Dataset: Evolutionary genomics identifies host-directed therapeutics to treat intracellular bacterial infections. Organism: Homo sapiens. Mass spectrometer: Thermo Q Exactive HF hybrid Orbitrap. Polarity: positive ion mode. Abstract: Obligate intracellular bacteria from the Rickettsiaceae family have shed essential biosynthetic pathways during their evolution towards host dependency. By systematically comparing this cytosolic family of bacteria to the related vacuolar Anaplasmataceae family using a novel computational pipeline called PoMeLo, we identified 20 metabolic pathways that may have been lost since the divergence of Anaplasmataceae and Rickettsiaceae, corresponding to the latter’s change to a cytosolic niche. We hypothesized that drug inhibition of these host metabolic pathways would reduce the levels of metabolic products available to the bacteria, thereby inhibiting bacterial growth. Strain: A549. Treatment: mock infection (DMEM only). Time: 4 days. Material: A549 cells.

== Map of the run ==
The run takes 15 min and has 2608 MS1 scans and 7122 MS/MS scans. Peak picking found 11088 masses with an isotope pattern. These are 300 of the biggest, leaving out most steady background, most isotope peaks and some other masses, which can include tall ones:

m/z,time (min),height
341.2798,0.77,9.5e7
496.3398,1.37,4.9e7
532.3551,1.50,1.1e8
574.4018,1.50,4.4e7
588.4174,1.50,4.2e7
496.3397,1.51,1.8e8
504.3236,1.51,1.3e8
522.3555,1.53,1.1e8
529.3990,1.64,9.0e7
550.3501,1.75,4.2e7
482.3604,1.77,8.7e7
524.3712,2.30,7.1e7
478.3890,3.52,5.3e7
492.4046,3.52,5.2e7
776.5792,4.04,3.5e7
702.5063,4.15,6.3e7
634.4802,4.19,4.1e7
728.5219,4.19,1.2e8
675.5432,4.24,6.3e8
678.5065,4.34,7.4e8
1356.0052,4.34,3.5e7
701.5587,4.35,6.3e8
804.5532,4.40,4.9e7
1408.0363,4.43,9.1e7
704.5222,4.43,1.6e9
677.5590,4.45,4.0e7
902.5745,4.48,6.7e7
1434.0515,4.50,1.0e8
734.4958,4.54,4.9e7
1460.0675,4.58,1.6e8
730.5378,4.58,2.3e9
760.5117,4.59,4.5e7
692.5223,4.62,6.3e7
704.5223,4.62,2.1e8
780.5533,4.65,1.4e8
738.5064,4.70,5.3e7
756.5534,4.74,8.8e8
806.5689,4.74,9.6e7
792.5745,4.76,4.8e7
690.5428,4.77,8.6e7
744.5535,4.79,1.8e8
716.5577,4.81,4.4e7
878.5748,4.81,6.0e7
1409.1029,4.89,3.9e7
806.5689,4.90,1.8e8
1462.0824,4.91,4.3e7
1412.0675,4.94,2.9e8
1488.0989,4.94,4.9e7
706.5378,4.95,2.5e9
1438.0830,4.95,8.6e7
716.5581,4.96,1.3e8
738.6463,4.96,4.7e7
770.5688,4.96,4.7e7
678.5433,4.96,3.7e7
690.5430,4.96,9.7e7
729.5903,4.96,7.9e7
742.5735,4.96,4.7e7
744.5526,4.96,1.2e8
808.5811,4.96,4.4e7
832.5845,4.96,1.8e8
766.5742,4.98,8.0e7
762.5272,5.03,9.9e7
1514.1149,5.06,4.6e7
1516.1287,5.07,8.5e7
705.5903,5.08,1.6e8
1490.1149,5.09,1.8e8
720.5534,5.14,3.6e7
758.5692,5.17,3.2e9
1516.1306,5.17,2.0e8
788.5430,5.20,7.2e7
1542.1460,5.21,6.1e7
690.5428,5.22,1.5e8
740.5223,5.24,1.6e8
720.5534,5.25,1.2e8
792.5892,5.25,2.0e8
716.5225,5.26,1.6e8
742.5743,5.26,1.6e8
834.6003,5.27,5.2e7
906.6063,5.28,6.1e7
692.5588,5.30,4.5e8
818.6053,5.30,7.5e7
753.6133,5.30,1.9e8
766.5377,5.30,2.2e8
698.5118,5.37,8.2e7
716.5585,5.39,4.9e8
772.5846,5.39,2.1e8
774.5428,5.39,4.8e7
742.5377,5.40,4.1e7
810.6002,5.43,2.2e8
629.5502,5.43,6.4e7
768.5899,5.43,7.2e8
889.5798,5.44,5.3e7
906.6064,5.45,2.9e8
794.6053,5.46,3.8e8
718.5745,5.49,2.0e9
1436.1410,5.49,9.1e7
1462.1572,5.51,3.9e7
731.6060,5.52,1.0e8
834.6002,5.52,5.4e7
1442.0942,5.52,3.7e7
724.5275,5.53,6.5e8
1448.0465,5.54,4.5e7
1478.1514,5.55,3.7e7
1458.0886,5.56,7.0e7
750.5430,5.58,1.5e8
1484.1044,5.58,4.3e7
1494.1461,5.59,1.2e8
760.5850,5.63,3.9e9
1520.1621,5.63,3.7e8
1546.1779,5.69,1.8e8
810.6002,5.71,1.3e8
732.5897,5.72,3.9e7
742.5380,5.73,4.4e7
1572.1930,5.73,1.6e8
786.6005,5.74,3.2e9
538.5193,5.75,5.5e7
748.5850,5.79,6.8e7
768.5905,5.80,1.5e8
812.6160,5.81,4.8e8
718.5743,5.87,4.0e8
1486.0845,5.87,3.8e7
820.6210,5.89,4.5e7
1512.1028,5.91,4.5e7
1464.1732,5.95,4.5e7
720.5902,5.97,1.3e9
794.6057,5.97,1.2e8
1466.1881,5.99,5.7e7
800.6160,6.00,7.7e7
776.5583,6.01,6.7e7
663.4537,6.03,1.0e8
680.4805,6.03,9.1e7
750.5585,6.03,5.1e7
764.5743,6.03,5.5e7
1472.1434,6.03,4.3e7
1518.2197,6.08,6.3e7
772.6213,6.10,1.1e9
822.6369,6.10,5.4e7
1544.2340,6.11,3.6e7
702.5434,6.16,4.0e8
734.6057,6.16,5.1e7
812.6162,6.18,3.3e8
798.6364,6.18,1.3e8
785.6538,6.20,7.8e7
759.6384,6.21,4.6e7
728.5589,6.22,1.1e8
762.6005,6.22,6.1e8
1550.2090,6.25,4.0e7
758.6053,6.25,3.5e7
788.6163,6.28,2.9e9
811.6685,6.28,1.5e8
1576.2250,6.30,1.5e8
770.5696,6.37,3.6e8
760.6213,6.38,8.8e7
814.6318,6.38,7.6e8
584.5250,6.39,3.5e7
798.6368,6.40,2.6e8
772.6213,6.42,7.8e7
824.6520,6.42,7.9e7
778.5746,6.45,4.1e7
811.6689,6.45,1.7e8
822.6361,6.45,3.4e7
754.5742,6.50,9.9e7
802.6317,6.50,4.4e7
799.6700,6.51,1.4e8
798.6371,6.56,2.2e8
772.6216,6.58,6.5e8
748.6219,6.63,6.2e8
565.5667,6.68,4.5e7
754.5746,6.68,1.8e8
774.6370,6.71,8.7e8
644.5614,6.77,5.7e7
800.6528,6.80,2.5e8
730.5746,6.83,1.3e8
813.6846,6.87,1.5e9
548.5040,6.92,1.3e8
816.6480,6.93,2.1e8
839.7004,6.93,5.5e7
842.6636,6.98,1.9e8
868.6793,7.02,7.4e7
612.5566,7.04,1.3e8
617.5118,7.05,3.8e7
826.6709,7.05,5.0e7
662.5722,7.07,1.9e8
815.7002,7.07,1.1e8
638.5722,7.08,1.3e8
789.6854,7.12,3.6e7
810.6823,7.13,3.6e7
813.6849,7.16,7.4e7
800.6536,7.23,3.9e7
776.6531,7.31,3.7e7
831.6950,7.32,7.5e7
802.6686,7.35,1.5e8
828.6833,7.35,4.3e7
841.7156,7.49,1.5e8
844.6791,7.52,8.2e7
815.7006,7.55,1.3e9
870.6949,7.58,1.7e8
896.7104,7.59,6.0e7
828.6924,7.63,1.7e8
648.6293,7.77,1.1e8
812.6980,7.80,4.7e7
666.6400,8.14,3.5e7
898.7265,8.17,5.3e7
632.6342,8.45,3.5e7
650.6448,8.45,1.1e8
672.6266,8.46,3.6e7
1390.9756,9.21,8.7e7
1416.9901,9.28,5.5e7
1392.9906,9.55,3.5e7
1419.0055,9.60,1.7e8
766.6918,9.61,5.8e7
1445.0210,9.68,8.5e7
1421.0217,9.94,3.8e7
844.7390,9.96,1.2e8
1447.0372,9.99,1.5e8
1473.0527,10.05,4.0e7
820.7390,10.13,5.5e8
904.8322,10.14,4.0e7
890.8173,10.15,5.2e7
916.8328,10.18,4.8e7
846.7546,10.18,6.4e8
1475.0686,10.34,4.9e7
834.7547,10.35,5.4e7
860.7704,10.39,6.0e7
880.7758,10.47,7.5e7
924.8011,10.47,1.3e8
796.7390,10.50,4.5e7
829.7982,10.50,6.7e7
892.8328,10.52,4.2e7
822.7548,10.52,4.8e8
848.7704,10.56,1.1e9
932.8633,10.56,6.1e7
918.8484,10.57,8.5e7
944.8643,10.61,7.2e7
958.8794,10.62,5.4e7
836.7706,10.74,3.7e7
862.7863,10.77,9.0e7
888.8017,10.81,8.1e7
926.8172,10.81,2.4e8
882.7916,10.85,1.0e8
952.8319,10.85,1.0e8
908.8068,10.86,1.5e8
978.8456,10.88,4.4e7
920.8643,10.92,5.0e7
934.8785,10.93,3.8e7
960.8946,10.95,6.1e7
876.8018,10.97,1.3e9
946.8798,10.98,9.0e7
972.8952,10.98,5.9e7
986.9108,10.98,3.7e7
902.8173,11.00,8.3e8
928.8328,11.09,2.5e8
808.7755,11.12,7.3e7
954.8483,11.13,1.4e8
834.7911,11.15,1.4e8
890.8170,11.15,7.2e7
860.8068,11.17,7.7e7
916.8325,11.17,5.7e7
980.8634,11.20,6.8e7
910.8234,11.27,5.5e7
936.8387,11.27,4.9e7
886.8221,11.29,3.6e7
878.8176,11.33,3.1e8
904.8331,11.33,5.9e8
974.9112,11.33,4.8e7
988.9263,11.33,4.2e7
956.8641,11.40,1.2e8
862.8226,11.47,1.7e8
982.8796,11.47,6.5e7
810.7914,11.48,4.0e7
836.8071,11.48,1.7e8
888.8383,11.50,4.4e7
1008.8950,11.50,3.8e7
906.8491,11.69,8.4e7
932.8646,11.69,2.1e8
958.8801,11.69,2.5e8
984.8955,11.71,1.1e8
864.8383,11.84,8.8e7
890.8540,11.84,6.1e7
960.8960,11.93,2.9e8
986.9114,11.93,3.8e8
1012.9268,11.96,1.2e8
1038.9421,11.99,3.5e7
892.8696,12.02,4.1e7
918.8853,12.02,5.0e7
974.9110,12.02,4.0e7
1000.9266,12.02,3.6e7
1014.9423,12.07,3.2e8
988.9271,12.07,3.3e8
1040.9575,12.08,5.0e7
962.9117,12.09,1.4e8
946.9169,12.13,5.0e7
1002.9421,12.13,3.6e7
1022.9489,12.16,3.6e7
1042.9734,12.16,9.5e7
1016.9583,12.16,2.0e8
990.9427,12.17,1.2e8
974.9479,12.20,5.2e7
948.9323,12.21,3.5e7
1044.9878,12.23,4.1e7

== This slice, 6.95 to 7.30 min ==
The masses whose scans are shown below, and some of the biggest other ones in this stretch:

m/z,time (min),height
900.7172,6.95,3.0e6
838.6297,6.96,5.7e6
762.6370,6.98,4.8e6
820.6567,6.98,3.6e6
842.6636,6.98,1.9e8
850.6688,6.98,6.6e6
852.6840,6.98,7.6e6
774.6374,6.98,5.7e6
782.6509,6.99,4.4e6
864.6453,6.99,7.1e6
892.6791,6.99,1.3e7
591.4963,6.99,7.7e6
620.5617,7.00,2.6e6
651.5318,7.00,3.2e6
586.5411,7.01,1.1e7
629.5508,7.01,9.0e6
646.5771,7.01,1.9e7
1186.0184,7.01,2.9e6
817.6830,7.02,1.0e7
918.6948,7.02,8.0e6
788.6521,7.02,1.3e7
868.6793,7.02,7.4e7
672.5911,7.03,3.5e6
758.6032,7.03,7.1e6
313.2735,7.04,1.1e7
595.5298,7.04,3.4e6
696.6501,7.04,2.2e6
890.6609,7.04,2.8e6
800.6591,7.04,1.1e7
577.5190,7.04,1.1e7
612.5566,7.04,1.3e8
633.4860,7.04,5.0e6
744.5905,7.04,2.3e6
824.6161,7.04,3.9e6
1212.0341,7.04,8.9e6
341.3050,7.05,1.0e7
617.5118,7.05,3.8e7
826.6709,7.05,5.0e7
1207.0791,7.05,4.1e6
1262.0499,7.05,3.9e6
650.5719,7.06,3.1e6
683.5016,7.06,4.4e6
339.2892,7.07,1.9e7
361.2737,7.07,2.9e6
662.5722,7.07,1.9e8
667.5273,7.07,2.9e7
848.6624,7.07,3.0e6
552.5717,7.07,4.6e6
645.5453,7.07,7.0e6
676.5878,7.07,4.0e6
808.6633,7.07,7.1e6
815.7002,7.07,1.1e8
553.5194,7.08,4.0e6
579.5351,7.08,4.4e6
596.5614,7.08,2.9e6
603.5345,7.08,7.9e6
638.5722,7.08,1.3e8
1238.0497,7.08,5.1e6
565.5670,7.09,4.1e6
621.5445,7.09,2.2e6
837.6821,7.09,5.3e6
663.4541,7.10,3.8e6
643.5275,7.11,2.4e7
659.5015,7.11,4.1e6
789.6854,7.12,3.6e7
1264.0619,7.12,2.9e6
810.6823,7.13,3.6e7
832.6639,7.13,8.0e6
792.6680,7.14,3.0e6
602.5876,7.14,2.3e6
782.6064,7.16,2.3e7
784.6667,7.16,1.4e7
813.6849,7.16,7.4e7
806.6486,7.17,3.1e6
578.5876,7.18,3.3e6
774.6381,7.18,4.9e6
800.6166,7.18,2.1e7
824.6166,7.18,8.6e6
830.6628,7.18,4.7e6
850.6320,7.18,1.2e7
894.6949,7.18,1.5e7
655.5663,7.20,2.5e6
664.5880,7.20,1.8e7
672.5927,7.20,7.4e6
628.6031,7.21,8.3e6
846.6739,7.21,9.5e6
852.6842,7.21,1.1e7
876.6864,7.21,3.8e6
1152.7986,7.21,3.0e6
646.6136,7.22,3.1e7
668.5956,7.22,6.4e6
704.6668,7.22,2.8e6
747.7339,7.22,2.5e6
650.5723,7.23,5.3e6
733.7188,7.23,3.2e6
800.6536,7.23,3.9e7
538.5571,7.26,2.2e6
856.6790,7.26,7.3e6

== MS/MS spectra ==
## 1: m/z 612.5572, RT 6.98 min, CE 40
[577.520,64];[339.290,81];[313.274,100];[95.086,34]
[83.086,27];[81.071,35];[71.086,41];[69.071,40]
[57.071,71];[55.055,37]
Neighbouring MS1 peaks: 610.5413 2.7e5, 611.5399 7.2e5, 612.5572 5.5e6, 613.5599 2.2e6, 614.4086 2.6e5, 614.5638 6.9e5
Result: The fragments point to diacylglycerol: DG 16:0_18:1, C37H70O5, [M+NH4]+. Chain lengths come from the fragments; sn-positions and double-bond positions are open.
Peak assignments: 95.086 = C7H11+; 83.086 = C6H11+; 81.071 = C6H9+; 71.086 = C5H11+; 69.071 = C5H9+; 57.071 = C4H9+; 55.055 = C4H7+

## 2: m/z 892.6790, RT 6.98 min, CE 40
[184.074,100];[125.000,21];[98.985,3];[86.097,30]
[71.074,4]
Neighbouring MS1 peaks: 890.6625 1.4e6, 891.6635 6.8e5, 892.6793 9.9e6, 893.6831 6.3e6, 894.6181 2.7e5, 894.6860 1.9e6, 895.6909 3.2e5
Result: Fragments are those of a phosphatidylcholine. Mass fits PC 44:5, C52H94NO8P, as [M+H]+.
Peak assignments: 184.074 = C5H15NO4P+; 125.000 = C2H6O4P+; 86.097 = C5H12N+

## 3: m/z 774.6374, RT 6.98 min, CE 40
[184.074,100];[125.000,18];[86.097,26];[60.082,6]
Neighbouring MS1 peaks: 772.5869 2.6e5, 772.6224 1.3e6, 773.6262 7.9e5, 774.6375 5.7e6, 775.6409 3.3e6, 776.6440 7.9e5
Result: ether phosphatidylcholine; PC O-36:1; C44H88NO7P; [M+H]+.
Peak assignments: 184.074 = C5H15NO4P+; 125.000 = C2H6O4P+; 86.097 = C5H12N+; 60.082 = C3H10N+

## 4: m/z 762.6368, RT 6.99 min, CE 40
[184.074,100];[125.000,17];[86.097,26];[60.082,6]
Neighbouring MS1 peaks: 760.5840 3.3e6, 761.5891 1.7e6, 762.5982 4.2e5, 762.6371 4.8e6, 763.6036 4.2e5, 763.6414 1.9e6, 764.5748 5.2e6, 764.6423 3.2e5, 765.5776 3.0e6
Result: [M+H]+ of PC O-35:0, C43H88NO7P (rule-based lipid annotation).
Peak assignments: 184.074 = C5H15NO4P+; 125.000 = C2H6O4P+; 86.097 = C5H12N+; 60.082 = C3H10N+

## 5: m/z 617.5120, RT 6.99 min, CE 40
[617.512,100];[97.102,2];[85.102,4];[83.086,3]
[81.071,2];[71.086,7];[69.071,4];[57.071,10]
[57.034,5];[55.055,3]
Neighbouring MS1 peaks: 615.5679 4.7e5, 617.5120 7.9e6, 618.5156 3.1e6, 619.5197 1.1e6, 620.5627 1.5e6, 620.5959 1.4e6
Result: Comes out with scan 1, and the two masses fit one molecule, C37H70O5, as [M+NH4]+ there and [M+Na]+ here. So this ion is probably C37H70NaO5+.
Peak assignments: 617.512 = C37H70NaO5+ (precursor); 97.102 = C7H13+; 85.102 = C6H13+; 83.086 = C6H11+; 81.071 = C6H9+; 71.086 = C5H11+; 69.071 = C5H9+; 57.071 = C4H9+; 57.034 = C3H5O+; 55.055 = C4H7+

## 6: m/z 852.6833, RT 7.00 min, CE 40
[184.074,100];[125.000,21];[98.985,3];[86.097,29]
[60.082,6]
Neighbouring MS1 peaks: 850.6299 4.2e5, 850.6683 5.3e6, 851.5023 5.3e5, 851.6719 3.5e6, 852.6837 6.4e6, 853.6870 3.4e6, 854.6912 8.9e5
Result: [M+H]+ of PC O-42:4, C50H94NO7P (rule-based lipid annotation).
Peak assignments: 184.074 = C5H15NO4P+; 125.000 = C2H6O4P+; 86.097 = C5H12N+; 60.082 = C3H10N+

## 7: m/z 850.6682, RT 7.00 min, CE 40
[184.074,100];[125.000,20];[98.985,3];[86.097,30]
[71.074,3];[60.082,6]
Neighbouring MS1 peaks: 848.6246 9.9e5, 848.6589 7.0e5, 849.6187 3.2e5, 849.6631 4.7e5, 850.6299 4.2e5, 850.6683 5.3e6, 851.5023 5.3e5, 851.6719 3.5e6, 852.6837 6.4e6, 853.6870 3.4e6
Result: ether phosphatidylcholine; PC O-42:5; C50H92NO7P; [M+H]+.
Peak assignments: 184.074 = C5H15NO4P+; 125.000 = C2H6O4P+; 86.097 = C5H12N+; 60.082 = C3H10N+

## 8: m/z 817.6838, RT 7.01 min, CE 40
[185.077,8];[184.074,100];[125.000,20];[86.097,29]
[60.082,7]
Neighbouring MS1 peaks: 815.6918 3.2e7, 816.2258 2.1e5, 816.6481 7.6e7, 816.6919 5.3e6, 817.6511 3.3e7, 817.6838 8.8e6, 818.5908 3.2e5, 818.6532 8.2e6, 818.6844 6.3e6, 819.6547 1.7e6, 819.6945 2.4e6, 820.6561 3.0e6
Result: Probably PC O-39:1, C47H94NO7P, as [M+H]+. The selected precursor is its M+1 isotope peak. (p = 0.84) The spectrum may be mixed.

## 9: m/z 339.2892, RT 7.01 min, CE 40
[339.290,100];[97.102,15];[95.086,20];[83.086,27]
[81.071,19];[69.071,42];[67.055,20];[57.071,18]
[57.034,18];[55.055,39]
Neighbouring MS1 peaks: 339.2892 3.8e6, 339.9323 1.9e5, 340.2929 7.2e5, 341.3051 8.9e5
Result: Ion formula C21H39O3+; adduct and structure open. Possibly formed in the source. (p = 1.00).
Peak assignments: 339.290 = C21H39O3+ (precursor); 97.102 = C7H13+; 95.086 = C7H11+; 83.086 = C6H11+; 81.071 = C6H9+; 69.071 = C5H9+; 67.055 = C5H7+; 57.071 = C4H9+; 57.034 = C3H5O+; 55.055 = C4H7+

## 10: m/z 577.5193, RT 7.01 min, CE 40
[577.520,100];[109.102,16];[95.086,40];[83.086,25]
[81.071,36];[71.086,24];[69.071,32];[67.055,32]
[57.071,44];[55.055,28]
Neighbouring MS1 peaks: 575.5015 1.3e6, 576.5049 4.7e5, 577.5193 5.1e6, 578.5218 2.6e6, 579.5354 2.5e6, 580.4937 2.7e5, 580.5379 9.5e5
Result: Ion formula C37H69O4+; adduct and structure open. (p = 1.00). Likely class: Glycerolipids.
Peak assignments: 577.520 = C37H69O4+ (precursor); 109.102 = C8H13+; 95.086 = C7H11+; 83.086 = C6H11+; 81.071 = C6H9+; 71.086 = C5H11+; 69.071 = C5H9+; 67.055 = C5H7+; 57.071 = C4H9+; 55.055 = C4H7+

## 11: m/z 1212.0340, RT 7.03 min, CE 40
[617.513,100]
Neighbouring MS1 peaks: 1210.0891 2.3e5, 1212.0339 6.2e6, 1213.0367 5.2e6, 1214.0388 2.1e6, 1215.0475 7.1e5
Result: Comes out with scan 1, and the two masses fit one molecule, C37H70O5, as [M+NH4]+ there and [2M+Na]+ here. The ion is then C74H140NaO10+.

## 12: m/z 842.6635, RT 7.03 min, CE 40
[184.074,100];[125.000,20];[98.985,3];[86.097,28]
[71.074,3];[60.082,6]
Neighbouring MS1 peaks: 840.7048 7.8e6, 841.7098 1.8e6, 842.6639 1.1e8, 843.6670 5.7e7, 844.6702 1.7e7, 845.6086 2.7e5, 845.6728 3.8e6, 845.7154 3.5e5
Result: PC 40:2, C48H92NO8P, [M+H]+; phosphatidylcholine by its class-specific fragments.
Peak assignments: 184.074 = C5H15NO4P+; 125.000 = C2H6O4P+; 86.097 = C5H12N+; 60.082 = C3H10N+

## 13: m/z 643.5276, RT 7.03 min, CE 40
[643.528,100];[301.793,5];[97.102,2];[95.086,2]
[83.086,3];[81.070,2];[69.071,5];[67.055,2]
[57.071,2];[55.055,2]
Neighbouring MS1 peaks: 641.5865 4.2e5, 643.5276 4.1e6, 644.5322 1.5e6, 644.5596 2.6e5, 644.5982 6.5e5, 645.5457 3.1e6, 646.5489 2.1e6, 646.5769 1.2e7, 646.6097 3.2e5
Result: Ion formula C39H72NaO5+; adduct and structure open. (p = 0.97).
Peak assignments: 643.528 = C39H72NaO5+ (precursor); 97.102 = C7H13+; 95.086 = C7H11+; 83.086 = C6H11+; 81.070 = C6H9+; 69.071 = C5H9+; 67.055 = C5H7+; 57.071 = C4H9+; 55.055 = C4H7+

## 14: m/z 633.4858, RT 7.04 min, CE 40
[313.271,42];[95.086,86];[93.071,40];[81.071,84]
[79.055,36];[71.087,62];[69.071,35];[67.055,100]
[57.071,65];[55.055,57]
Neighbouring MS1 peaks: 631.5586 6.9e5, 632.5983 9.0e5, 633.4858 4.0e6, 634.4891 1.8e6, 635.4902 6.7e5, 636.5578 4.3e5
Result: Elutes with scan 1, and the two masses fit one molecule, C37H70O5, as [M+NH4]+ there and [M+K]+ here. That would make the ion C37H70KO5+.
Peak assignments: 95.086 = C7H11+; 93.071 = C7H9+; 81.071 = C6H9+; 79.055 = C6H7+; 71.087 = C5H11+; 69.071 = C5H9+; 67.055 = C5H7+; 57.071 = C4H9+; 55.055 = C4H7+

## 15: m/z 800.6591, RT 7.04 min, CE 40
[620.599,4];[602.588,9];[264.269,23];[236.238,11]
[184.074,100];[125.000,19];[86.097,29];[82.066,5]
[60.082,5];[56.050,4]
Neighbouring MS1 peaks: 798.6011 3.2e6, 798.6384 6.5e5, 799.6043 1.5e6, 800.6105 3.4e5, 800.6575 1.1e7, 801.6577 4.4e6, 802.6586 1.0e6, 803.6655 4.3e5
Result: Low-mass fragments fit 86.097 C5H12N+, 82.066 C5H8N+, 60.082 C3H10N+. No confident formula. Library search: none.

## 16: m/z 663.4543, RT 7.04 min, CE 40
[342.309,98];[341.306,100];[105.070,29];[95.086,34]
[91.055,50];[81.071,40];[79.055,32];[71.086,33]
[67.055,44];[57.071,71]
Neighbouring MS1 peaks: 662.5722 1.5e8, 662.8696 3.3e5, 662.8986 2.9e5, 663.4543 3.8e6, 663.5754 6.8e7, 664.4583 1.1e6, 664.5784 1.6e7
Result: Best ion formula, uncertain: C42H64O4P+. (p = 0.52) The spectrum may be mixed.
Candidates for C42H63O4P [M+H]+, with the chance of each: Tris(2,4-di-tert-butylphenyl)phosphate, CC(C)(C)c1ccc(OP(=O)(Oc2ccc(C(C)(C)C)cc2C(C)(C)C)Oc2ccc(C(C)(C)C)cc2C(C)(C)C)c(C(C)(C)C)c1, p=0.14; tris(3,5-ditert-butylphenyl) phosphate, CC(C)(C)c1cc(OP(=O)(Oc2cc(C(C)(C)C)cc(C(C)(C)C)c2)Oc2cc(C(C)(C)C)cc(C(C)(C)C)c2)cc(C(C)(C)C)c1, p=0.04; something else, p=0.82
Peak assignments: 105.070 = C8H9+; 95.086 = C7H11+; 91.055 = C7H7+; 81.071 = C6H9+; 79.055 = C6H7+; 71.086 = C5H11+; 67.055 = C5H7+; 57.071 = C4H9+

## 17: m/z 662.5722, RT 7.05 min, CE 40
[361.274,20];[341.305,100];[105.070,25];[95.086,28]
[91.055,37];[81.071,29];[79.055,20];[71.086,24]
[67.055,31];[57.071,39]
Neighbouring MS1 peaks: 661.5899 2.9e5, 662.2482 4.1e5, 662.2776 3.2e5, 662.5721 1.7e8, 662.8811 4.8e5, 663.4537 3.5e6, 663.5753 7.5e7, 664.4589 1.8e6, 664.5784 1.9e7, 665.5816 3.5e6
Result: Best ion formula, uncertain: C41H76NO5+.
Peak assignments: 105.070 = C8H9+; 95.086 = C7H11+; 91.055 = C7H7+; 81.071 = C6H9+; 79.055 = C6H7+; 71.086 = C5H11+; 67.055 = C5H7+; 57.071 = C4H9+

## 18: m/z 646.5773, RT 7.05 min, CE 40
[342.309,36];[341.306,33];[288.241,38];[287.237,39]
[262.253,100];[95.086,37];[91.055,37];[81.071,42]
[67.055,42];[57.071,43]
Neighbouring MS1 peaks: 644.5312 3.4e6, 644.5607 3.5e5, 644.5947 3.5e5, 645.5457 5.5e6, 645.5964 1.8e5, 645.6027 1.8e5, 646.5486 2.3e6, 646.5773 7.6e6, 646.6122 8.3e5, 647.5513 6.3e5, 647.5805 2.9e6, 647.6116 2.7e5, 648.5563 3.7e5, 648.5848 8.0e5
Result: Low-mass fragments fit 95.086 C7H11+, 91.055 C7H7+, 81.071 C6H9+, 67.055 C5H7+. No confident formula. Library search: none.

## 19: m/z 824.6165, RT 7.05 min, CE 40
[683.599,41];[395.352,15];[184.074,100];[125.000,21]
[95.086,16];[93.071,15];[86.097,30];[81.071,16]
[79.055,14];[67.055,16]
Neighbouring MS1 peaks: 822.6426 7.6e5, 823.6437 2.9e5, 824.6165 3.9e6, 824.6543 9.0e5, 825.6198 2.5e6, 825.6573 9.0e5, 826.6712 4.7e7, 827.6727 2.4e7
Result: Ion formula C47H87NO8P+; adduct and structure open. (p = 0.94). Likely class: Glycerophospholipids.
Peak assignments: 184.074 = C5H15NO4P+; 125.000 = C2H6O4P+; 95.086 = C7H11+; 93.071 = C7H9+; 86.097 = C5H12N+; 81.071 = C6H9+; 79.055 = C6H7+; 67.055 = C5H7+

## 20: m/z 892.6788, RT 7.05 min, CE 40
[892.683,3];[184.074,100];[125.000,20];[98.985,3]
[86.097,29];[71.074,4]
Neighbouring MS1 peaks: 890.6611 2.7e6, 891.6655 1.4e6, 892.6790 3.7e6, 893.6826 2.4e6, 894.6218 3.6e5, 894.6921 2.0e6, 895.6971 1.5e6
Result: Best ion formula, uncertain: C50H96NNaO8P+. (p = 0.66).
Peak assignments: 892.683 = C50H96NNaO8P+ (precursor); 86.097 = C5H12N+

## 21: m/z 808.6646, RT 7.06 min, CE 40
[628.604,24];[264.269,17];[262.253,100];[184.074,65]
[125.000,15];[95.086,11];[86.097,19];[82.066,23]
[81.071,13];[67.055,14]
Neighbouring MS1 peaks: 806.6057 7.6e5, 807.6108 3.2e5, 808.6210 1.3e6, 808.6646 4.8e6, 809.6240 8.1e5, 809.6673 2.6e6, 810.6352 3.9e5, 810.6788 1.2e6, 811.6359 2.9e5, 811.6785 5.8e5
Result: Mass differences fit C6H12O6 to 628.604. Low-mass fragments fit 95.086 C7H11+, 86.097 C5H12N+, 82.066 C5H8N+, 81.071 C6H9+, 67.055 C5H7+. No confident formula. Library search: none.

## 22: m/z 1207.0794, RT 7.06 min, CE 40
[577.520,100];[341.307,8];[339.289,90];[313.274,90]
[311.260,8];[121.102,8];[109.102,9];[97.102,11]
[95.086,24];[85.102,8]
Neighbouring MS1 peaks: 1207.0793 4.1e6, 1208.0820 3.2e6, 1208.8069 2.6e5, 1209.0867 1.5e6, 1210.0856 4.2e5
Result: Appears at about the same time as scan 1, and together they fit one molecule, C37H70O5, as [M+NH4]+ there and [2M+NH4]+ here. So this ion is probably C74H144NO10+.

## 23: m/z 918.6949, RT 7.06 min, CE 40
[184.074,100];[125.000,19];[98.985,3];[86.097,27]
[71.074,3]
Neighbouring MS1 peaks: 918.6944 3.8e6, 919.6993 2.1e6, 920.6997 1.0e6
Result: PC 46:6, C54H96NO8P, [M+H]+; phosphatidylcholine by its class-specific fragments.
Peak assignments: 184.074 = C5H15NO4P+; 125.000 = C2H6O4P+; 86.097 = C5H12N+

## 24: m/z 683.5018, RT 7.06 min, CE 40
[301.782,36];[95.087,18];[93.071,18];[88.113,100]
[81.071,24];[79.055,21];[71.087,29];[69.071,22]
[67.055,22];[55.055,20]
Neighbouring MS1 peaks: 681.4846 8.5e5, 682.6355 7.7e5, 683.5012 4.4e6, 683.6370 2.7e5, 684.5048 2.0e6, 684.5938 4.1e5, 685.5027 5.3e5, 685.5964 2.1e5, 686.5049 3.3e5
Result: Appears at about the same time as scan 17, and the two masses fit one molecule, C41H72O5, as [M+NH4]+ there and [M+K]+ here. The ion is then C41H72KO5+.
Peak assignments: 95.087 = C7H11+; 93.071 = C7H9+; 81.071 = C6H9+; 79.055 = C6H7+; 71.087 = C5H11+; 69.071 = C5H9+; 67.055 = C5H7+; 55.055 = C4H7+

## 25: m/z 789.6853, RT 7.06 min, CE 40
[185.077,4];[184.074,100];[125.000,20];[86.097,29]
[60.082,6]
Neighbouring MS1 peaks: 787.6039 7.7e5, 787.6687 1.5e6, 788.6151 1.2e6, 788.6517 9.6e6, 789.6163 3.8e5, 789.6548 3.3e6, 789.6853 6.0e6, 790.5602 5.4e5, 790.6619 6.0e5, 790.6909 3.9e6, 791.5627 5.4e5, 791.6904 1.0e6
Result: Lipid: SM 40:0;O2 (C45H93N2O6P, [M+H]+). Sum composition; the individual chains are not resolved.
Peak assignments: 184.074 = C5H15NO4P+; 125.000 = C2H6O4P+; 86.097 = C5H12N+; 60.082 = C3H10N+

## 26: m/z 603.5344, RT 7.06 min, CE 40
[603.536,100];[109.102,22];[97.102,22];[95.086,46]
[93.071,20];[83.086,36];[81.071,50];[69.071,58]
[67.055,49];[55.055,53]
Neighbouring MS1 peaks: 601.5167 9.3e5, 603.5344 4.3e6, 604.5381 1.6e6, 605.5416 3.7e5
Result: Likely formula C39H72O5 ([M+H-H2O]+, ion C39H71O4+). (p = 0.95).
Peak assignments: 603.536 = C39H71O4+ (precursor); 109.102 = C8H13+; 97.102 = C7H13+; 95.086 = C7H11+; 93.071 = C7H9+; 83.086 = C6H11+; 81.071 = C6H9+; 69.071 = C5H9+; 67.055 = C5H7+; 55.055 = C4H7+

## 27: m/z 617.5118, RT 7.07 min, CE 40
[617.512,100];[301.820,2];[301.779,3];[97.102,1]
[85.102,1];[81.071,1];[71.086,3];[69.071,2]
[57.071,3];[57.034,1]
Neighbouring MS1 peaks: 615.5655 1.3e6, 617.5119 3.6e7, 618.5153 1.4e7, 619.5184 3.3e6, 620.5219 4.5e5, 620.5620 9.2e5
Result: Appears at about the same time as scan 1, and together they fit one molecule, C37H70O5, as [M+NH4]+ there and [M+Na]+ here. That would make the ion C37H70NaO5+.
Peak assignments: 617.512 = C37H70NaO5+ (precursor); 97.102 = C7H13+; 85.102 = C6H13+; 81.071 = C6H9+; 71.086 = C5H11+; 69.071 = C5H9+; 57.071 = C4H9+; 57.034 = C3H5O+

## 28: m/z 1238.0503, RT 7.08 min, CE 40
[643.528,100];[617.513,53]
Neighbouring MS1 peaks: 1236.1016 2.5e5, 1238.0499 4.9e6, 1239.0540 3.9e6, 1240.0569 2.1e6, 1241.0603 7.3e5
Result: Best ion formula, uncertain: C78H141O10+. This ion alone may not settle the call. Much of the strong signal is not assigned to this ion.

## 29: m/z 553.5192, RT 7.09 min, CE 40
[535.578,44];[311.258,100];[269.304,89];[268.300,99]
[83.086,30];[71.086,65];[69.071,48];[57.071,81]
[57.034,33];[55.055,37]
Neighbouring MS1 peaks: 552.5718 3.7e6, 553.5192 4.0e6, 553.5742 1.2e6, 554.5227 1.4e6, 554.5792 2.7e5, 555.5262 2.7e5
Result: Low-mass fragments fit 83.086 C6H11+, 71.086 C5H11+, 69.071 C5H9+, 57.071 C4H9+, 57.034 C3H5O+. No confident formula. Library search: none.

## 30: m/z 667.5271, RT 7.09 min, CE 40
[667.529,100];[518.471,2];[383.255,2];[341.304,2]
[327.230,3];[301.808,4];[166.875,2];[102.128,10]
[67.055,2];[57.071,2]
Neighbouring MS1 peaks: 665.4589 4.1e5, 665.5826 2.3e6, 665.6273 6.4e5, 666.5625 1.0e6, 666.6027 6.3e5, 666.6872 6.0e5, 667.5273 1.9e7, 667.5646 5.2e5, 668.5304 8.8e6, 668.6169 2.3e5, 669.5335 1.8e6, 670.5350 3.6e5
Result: Appears at about the same time as scan 17, and the two masses fit one molecule, C41H72O5, as [M+NH4]+ there and [M+Na]+ here. So this ion is probably C41H72NaO5+.

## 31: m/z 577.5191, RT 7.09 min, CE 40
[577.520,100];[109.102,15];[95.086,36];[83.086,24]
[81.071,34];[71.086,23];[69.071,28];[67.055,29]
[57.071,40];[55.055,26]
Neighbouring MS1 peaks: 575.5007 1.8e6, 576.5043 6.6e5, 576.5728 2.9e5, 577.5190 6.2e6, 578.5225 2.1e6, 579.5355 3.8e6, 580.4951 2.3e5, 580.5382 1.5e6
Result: Best ion formula, uncertain: C37H69O4+. (p = 0.77).
Peak assignments: 577.520 = C37H69O4+ (precursor); 109.102 = C8H13+; 95.086 = C7H11+; 83.086 = C6H11+; 81.071 = C6H9+; 71.086 = C5H11+; 69.071 = C5H9+; 67.055 = C5H7+; 57.071 = C4H9+; 55.055 = C4H7+

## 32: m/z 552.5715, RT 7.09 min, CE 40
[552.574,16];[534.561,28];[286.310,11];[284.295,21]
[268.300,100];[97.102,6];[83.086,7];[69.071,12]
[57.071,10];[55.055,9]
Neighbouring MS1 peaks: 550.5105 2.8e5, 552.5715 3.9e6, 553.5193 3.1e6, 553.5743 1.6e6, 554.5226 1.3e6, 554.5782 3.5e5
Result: Ion formula C36H74NO2+; adduct and structure open.

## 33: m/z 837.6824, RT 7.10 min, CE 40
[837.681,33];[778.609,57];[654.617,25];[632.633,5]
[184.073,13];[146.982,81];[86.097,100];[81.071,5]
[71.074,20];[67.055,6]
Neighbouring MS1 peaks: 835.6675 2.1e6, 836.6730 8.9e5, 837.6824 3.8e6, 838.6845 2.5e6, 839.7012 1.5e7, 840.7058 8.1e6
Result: Likely formula C47H95N2O6P ([M+Na]+, ion C47H95N2NaO6P+). (p = 0.83).
Peak assignments: 837.681 = C47H95N2NaO6P+ (precursor); 632.633 = C40H83NNaO2+; 146.982 = C2H5NaO4P+; 86.097 = C5H12N+; 81.071 = C6H9+; 67.055 = C5H7+

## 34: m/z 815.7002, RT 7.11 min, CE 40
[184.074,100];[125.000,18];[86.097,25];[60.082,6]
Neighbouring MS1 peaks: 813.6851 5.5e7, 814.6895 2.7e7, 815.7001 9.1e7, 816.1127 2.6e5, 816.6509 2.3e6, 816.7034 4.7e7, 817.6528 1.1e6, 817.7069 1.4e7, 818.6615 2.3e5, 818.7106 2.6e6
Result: Comes out with scan 33, and the two masses fit one molecule, C47H95N2O6P, as [M+Na]+ there and [M+H]+ here. Lipid: SM 42:1;O2 (C47H95N2O6P, [M+H]+).
Peak assignments: 184.074 = C5H15NO4P+; 125.000 = C2H6O4P+; 86.097 = C5H12N+; 60.082 = C3H10N+

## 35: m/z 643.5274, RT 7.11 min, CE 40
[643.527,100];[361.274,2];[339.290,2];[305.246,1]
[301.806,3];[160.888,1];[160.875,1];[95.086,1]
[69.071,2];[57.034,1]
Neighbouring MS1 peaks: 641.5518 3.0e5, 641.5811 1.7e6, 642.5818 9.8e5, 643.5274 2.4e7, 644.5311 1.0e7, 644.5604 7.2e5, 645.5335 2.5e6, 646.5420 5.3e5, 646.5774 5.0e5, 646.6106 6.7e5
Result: Best ion formula, uncertain: C39H72NaO5+. (p = 0.78).
Peak assignments: 643.527 = C39H72NaO5+ (precursor); 361.274 = C21H38NaO3+; 339.290 = C19H40NaO3+; 305.246 = C18H34NaO2+; 95.086 = C7H11+; 69.071 = C5H9+; 57.034 = C3H5O+

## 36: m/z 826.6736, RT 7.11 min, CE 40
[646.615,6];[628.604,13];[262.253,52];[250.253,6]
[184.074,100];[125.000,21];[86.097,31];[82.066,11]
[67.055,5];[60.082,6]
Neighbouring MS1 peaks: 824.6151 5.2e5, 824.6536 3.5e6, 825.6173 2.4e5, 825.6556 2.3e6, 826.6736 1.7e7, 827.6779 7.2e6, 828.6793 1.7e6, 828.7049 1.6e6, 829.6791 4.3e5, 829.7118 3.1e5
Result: Low-mass fragments fit 86.097 C5H12N+, 82.066 C5H8N+, 67.055 C5H7+, 60.082 C3H10N+. No confident formula. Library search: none.

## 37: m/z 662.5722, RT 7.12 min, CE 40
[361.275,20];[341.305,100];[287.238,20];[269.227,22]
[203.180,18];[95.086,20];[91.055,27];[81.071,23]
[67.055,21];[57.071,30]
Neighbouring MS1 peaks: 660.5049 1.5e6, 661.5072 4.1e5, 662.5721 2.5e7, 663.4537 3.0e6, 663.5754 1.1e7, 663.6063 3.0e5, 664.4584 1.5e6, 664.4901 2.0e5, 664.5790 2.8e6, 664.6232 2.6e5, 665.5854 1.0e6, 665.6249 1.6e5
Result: Ion formula C41H76NO5+; adduct and structure open. (p = 1.00).
Peak assignments: 287.238 = C20H31O+; 203.180 = C15H23+; 95.086 = C7H11+; 91.055 = C7H7+; 81.071 = C6H9+; 67.055 = C5H7+; 57.071 = C4H9+

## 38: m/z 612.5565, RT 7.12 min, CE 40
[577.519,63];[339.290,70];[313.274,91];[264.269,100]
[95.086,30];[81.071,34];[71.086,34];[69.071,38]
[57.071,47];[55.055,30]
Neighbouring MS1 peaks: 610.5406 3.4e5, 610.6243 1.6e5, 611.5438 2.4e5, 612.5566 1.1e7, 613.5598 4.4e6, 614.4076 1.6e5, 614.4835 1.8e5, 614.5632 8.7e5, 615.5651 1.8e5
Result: Ion formula C37H74NO5+; adduct and structure open. (p = 0.99). Likely class: Glycerolipids.
Peak assignments: 339.290 = C21H39O3+; 95.086 = C7H11+; 81.071 = C6H9+; 71.086 = C5H11+; 69.071 = C5H9+; 57.071 = C4H9+; 55.055 = C4H7+

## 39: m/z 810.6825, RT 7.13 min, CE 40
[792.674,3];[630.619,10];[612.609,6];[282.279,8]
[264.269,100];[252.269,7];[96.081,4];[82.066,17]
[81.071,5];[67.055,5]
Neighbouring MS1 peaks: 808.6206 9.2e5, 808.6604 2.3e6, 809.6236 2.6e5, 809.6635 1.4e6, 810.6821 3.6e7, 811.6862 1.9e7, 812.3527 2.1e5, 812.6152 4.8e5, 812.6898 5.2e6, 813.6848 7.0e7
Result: Level 3: HexCer 18:1;O2/24:1 | C48H91NO8 | [M+H]+.
Peak assignments: 82.066 = C5H8N+; 81.071 = C6H9+; 67.055 = C5H7+

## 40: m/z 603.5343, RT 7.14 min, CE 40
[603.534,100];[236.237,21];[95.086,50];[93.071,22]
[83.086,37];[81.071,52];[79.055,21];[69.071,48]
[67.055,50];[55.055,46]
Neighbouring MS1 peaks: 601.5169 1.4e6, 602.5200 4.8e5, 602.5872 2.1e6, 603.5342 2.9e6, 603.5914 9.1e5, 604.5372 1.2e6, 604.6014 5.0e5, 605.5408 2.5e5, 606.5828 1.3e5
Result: Low-mass fragments fit 95.086 C7H11+, 93.071 C7H9+, 83.086 C6H11+, 81.071 C6H9+, 79.055 C6H7+, 69.071 C5H9+, 67.055 C5H7+, 55.055 C4H7+. No confident formula. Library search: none.

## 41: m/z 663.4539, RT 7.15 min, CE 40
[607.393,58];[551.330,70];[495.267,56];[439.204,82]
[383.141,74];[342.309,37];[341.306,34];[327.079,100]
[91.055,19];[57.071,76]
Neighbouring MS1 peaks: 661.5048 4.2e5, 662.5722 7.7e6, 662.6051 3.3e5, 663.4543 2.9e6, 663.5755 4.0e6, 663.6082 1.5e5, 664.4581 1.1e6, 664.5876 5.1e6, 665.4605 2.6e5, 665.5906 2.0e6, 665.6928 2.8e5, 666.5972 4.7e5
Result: Low-mass fragments fit 91.055 C7H7+. No confident formula. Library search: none. The spectrum may be mixed.

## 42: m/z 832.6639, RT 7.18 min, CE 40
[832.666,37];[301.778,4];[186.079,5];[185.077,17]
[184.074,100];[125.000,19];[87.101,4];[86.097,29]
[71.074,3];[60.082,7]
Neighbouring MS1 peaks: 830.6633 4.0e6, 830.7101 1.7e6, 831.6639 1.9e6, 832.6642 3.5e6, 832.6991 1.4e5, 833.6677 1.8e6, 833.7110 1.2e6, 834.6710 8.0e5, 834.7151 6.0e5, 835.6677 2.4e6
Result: Appears at about the same time as scan 39, and the two masses fit one molecule, C48H91NO8, as [M+H]+ there and [M+Na]+ here. Going by this scan only: Low-mass fragments fit 86.097 C5H12N+, 60.082 C3H10N+. No confident formula. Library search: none.

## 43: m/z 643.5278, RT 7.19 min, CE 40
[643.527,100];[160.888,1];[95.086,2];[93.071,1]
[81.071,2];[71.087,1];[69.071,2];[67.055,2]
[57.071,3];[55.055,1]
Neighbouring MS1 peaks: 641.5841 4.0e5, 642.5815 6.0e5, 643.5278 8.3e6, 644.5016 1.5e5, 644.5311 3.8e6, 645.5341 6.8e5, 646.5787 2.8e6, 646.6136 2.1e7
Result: Best ion formula, uncertain: C39H72NaO5+.
Peak assignments: 643.527 = C39H72NaO5+ (precursor); 95.086 = C7H11+; 93.071 = C7H9+; 81.071 = C6H9+; 71.087 = C5H11+; 69.071 = C5H9+; 67.055 = C5H7+; 57.071 = C4H9+; 55.055 = C4H7+

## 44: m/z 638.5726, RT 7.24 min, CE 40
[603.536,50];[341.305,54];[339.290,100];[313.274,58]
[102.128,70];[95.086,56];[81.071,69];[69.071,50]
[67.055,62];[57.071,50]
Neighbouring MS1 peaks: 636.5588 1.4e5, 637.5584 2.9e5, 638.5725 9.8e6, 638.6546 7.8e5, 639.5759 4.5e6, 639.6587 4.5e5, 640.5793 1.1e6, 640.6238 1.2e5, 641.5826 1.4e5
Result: This mass peaks at the same time as that of scan 13, and the two masses fit one molecule, C39H72O5, as [M+Na]+ there and [M+NH4]+ here. That would make the ion C39H76NO5+.
Peak assignments: 95.086 = C7H11+; 81.071 = C6H9+; 69.071 = C5H9+; 67.055 = C5H7+; 57.071 = C4H9+

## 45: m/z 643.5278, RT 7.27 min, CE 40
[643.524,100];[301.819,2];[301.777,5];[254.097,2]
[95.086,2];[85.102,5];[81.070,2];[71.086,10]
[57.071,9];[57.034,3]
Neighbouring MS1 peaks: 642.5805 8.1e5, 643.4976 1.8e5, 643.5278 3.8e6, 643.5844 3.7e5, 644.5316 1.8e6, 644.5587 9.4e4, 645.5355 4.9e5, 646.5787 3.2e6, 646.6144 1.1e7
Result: Low-mass fragments fit 95.086 C7H11+, 85.102 C6H13+, 81.070 C6H9+, 71.086 C5H11+, 57.034 C3H5O+. No confident formula. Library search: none.

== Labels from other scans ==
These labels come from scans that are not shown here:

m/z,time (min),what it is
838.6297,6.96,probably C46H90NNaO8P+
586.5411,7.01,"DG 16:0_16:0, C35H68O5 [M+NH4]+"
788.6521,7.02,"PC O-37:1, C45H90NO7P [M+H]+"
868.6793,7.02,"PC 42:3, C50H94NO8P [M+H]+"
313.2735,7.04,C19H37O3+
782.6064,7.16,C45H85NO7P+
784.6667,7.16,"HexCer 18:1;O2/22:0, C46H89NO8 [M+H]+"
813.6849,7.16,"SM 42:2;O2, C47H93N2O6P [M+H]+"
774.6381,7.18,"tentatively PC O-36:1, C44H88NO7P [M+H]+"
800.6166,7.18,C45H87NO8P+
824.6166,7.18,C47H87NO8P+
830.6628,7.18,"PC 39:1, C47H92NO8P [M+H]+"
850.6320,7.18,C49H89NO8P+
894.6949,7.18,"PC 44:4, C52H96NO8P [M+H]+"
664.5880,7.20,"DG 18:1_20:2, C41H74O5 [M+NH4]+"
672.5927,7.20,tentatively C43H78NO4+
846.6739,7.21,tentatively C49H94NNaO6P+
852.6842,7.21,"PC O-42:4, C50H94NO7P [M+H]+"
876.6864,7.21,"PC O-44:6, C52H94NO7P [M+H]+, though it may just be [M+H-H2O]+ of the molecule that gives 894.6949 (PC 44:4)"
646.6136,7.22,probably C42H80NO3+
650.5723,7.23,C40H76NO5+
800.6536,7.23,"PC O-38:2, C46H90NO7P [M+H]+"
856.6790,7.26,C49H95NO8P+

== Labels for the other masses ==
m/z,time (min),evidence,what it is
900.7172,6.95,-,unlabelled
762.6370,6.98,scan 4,"PC O-35:0, C43H88NO7P [M+H]+"
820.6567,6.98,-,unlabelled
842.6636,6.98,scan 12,"PC 40:2, C48H92NO8P [M+H]+"
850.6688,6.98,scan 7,"PC O-42:5, C50H92NO7P [M+H]+"
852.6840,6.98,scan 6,"PC O-42:4, C50H94NO7P [M+H]+"
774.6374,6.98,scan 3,"PC O-36:1, C44H88NO7P [M+H]+"
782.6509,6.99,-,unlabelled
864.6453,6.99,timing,probably [M+Na]+ of the molecule that gives 842.6636 (PC 40:2)
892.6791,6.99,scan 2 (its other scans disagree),"PC 44:5, C52H94NO8P [M+H]+"
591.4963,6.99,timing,probably [M+Na]+ of the molecule that gives 586.5411 (DG 16:0_16:0)
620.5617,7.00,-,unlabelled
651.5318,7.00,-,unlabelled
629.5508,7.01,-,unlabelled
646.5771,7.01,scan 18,unlabelled
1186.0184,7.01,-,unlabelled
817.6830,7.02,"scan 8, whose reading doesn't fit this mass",unlabelled
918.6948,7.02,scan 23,"PC 46:6, C54H96NO8P [M+H]+"
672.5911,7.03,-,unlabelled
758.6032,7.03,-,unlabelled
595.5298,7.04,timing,probably [M+H]+ of the molecule that gives 612.5566 (DG 16:0_18:1)
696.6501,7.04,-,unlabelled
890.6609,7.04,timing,probably [M+Na]+ of the molecule that gives 868.6793 (PC 42:3)
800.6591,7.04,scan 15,unlabelled
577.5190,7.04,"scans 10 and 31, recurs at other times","C37H69O4+ (perhaps background, or a peak's tail)"
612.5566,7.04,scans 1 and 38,"DG 16:0_18:1, C37H70O5 [M+NH4]+"
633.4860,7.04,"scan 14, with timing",probably [M+K]+ of the molecule that gives 612.5566 (DG 16:0_18:1)
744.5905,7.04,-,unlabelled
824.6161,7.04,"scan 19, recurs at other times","C47H87NO8P+ (perhaps background, or a peak's tail)"
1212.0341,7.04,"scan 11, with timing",probably [2M+Na]+ of the molecule that gives 612.5566 (DG 16:0_18:1)
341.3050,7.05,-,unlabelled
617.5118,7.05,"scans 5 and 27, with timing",probably [M+Na]+ of the molecule that gives 612.5566 (DG 16:0_18:1)
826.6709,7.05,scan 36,unlabelled
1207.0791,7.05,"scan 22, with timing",probably [2M+NH4]+ of the molecule that gives 612.5566 (DG 16:0_18:1)
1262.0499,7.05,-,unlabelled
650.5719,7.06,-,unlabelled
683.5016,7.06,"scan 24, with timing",probably [M+K]+ of the molecule that gives 662.5722 (tentatively C41H72O5)
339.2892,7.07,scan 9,C21H39O3+
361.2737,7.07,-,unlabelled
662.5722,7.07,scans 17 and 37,"tentatively C41H76NO5+, which with 645.5453, 667.5273 and 683.5016 fits [M+NH4]+ of C41H72O5"
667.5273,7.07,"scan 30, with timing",probably [M+Na]+ of the molecule that gives 662.5722 (tentatively C41H72O5)
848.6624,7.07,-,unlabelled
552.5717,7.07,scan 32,probably C36H74NO2+
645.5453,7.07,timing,probably [M+H]+ of the molecule that gives 662.5722 (tentatively C41H72O5)
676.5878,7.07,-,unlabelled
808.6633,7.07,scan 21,unlabelled
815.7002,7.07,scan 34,"SM 42:1;O2, C47H95N2O6P [M+H]+"
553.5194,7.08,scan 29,unlabelled
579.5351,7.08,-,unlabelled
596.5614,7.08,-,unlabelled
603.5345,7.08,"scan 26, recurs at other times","probably C39H72O5 [M+H-H2O]+ (perhaps background, or a peak's tail)"
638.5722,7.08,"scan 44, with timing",probably [M+NH4]+ of the molecule that gives 643.5275 (C39H72O5)
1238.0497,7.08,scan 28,tentatively C78H141O10+ (the spectrum may be mixed)
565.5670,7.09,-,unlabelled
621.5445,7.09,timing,probably [M+H]+ of the molecule that gives 643.5275 (C39H72O5)
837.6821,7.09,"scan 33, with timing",probably [M+Na]+ of the molecule that gives 815.7002 (SM 42:1;O2)
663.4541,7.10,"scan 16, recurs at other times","tentatively C42H64O4P+ (the spectrum may be mixed) (perhaps background, or a peak's tail)"
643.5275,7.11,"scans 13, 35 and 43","C39H72NaO5+, which with 621.5445, 638.5722, 659.5015 and 1264.0619 fits [M+Na]+ of C39H72O5"
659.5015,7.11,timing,probably [M+K]+ of the molecule that gives 643.5275 (C39H72O5)
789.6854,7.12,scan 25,"SM 40:0;O2, C45H93N2O6P [M+H]+"
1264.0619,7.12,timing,probably [2M+Na]+ of the molecule that gives 643.5275 (C39H72O5)
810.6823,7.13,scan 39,"HexCer 18:1;O2/24:1, C48H91NO8 [M+H]+"
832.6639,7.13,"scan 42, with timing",probably [M+Na]+ of the molecule that gives 810.6823 (HexCer 18:1;O2/24:1)
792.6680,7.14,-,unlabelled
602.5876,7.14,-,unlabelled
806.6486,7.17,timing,probably [M+Na]+ of the molecule that gives 784.6667 (HexCer 18:1;O2/22:0)
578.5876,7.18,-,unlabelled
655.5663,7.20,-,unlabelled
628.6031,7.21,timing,probably [M+H-H2O]+ of the molecule that gives 646.6136 (C42H79NO3)
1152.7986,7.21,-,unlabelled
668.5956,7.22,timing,probably [M+Na]+ of the molecule that gives 646.6136 (C42H79NO3)
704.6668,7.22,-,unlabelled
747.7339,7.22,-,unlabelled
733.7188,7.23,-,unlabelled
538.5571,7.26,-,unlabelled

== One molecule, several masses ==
- At 6.98 min, 2 masses probably come from one molecule, PC 40:2 (C48H92NO8P): 842.6636 [M+H]+ and 864.6453 [M+Na]+.
- At 7.01 min, 2 masses probably come from one molecule, DG 16:0_16:0 (C35H68O5): 586.5411 [M+NH4]+ and 591.4963 [M+Na]+.
- At 7.02 min, 2 masses probably come from one molecule, PC 42:3 (C50H94NO8P): 868.6793 [M+H]+ and 890.6609 [M+Na]+.
- At 7.04 min, 6 masses probably come from one molecule, DG 16:0_18:1 (C37H70O5): 612.5566 [M+NH4]+, 595.5298 [M+H]+, 617.5118 [M+Na]+, 633.4860 [M+K]+, 1212.0341 [2M+Na]+ and 1207.0791 [2M+NH4]+.
- At 7.07 min, 4 masses probably come from one molecule, C41H72O5: 662.5722 [M+NH4]+, 645.5453 [M+H]+, 667.5273 [M+Na]+ and 683.5016 [M+K]+.
- At 7.07 min, 2 masses probably come from one molecule, SM 42:1;O2 (C47H95N2O6P): 815.7002 [M+H]+ and 837.6821 [M+Na]+.
- At 7.11 min, 5 masses probably come from one molecule, C39H72O5: 643.5275 [M+Na]+, 621.5445 [M+H]+, 638.5722 [M+NH4]+, 659.5015 [M+K]+ and 1264.0619 [2M+Na]+.
- At 7.13 min, 2 masses probably come from one molecule, HexCer 18:1;O2/24:1 (C48H91NO8): 810.6823 [M+H]+ and 832.6639 [M+Na]+.
- At 7.16 min, 2 masses probably come from one molecule, HexCer 18:1;O2/22:0 (C46H89NO8): 784.6667 [M+H]+ and 806.6486 [M+Na]+.
- At 7.22 min, 3 masses probably come from one molecule, C42H79NO3: 646.6136 [M+H]+, 668.5956 [M+Na]+ and 628.6031 [M+H-H2O]+.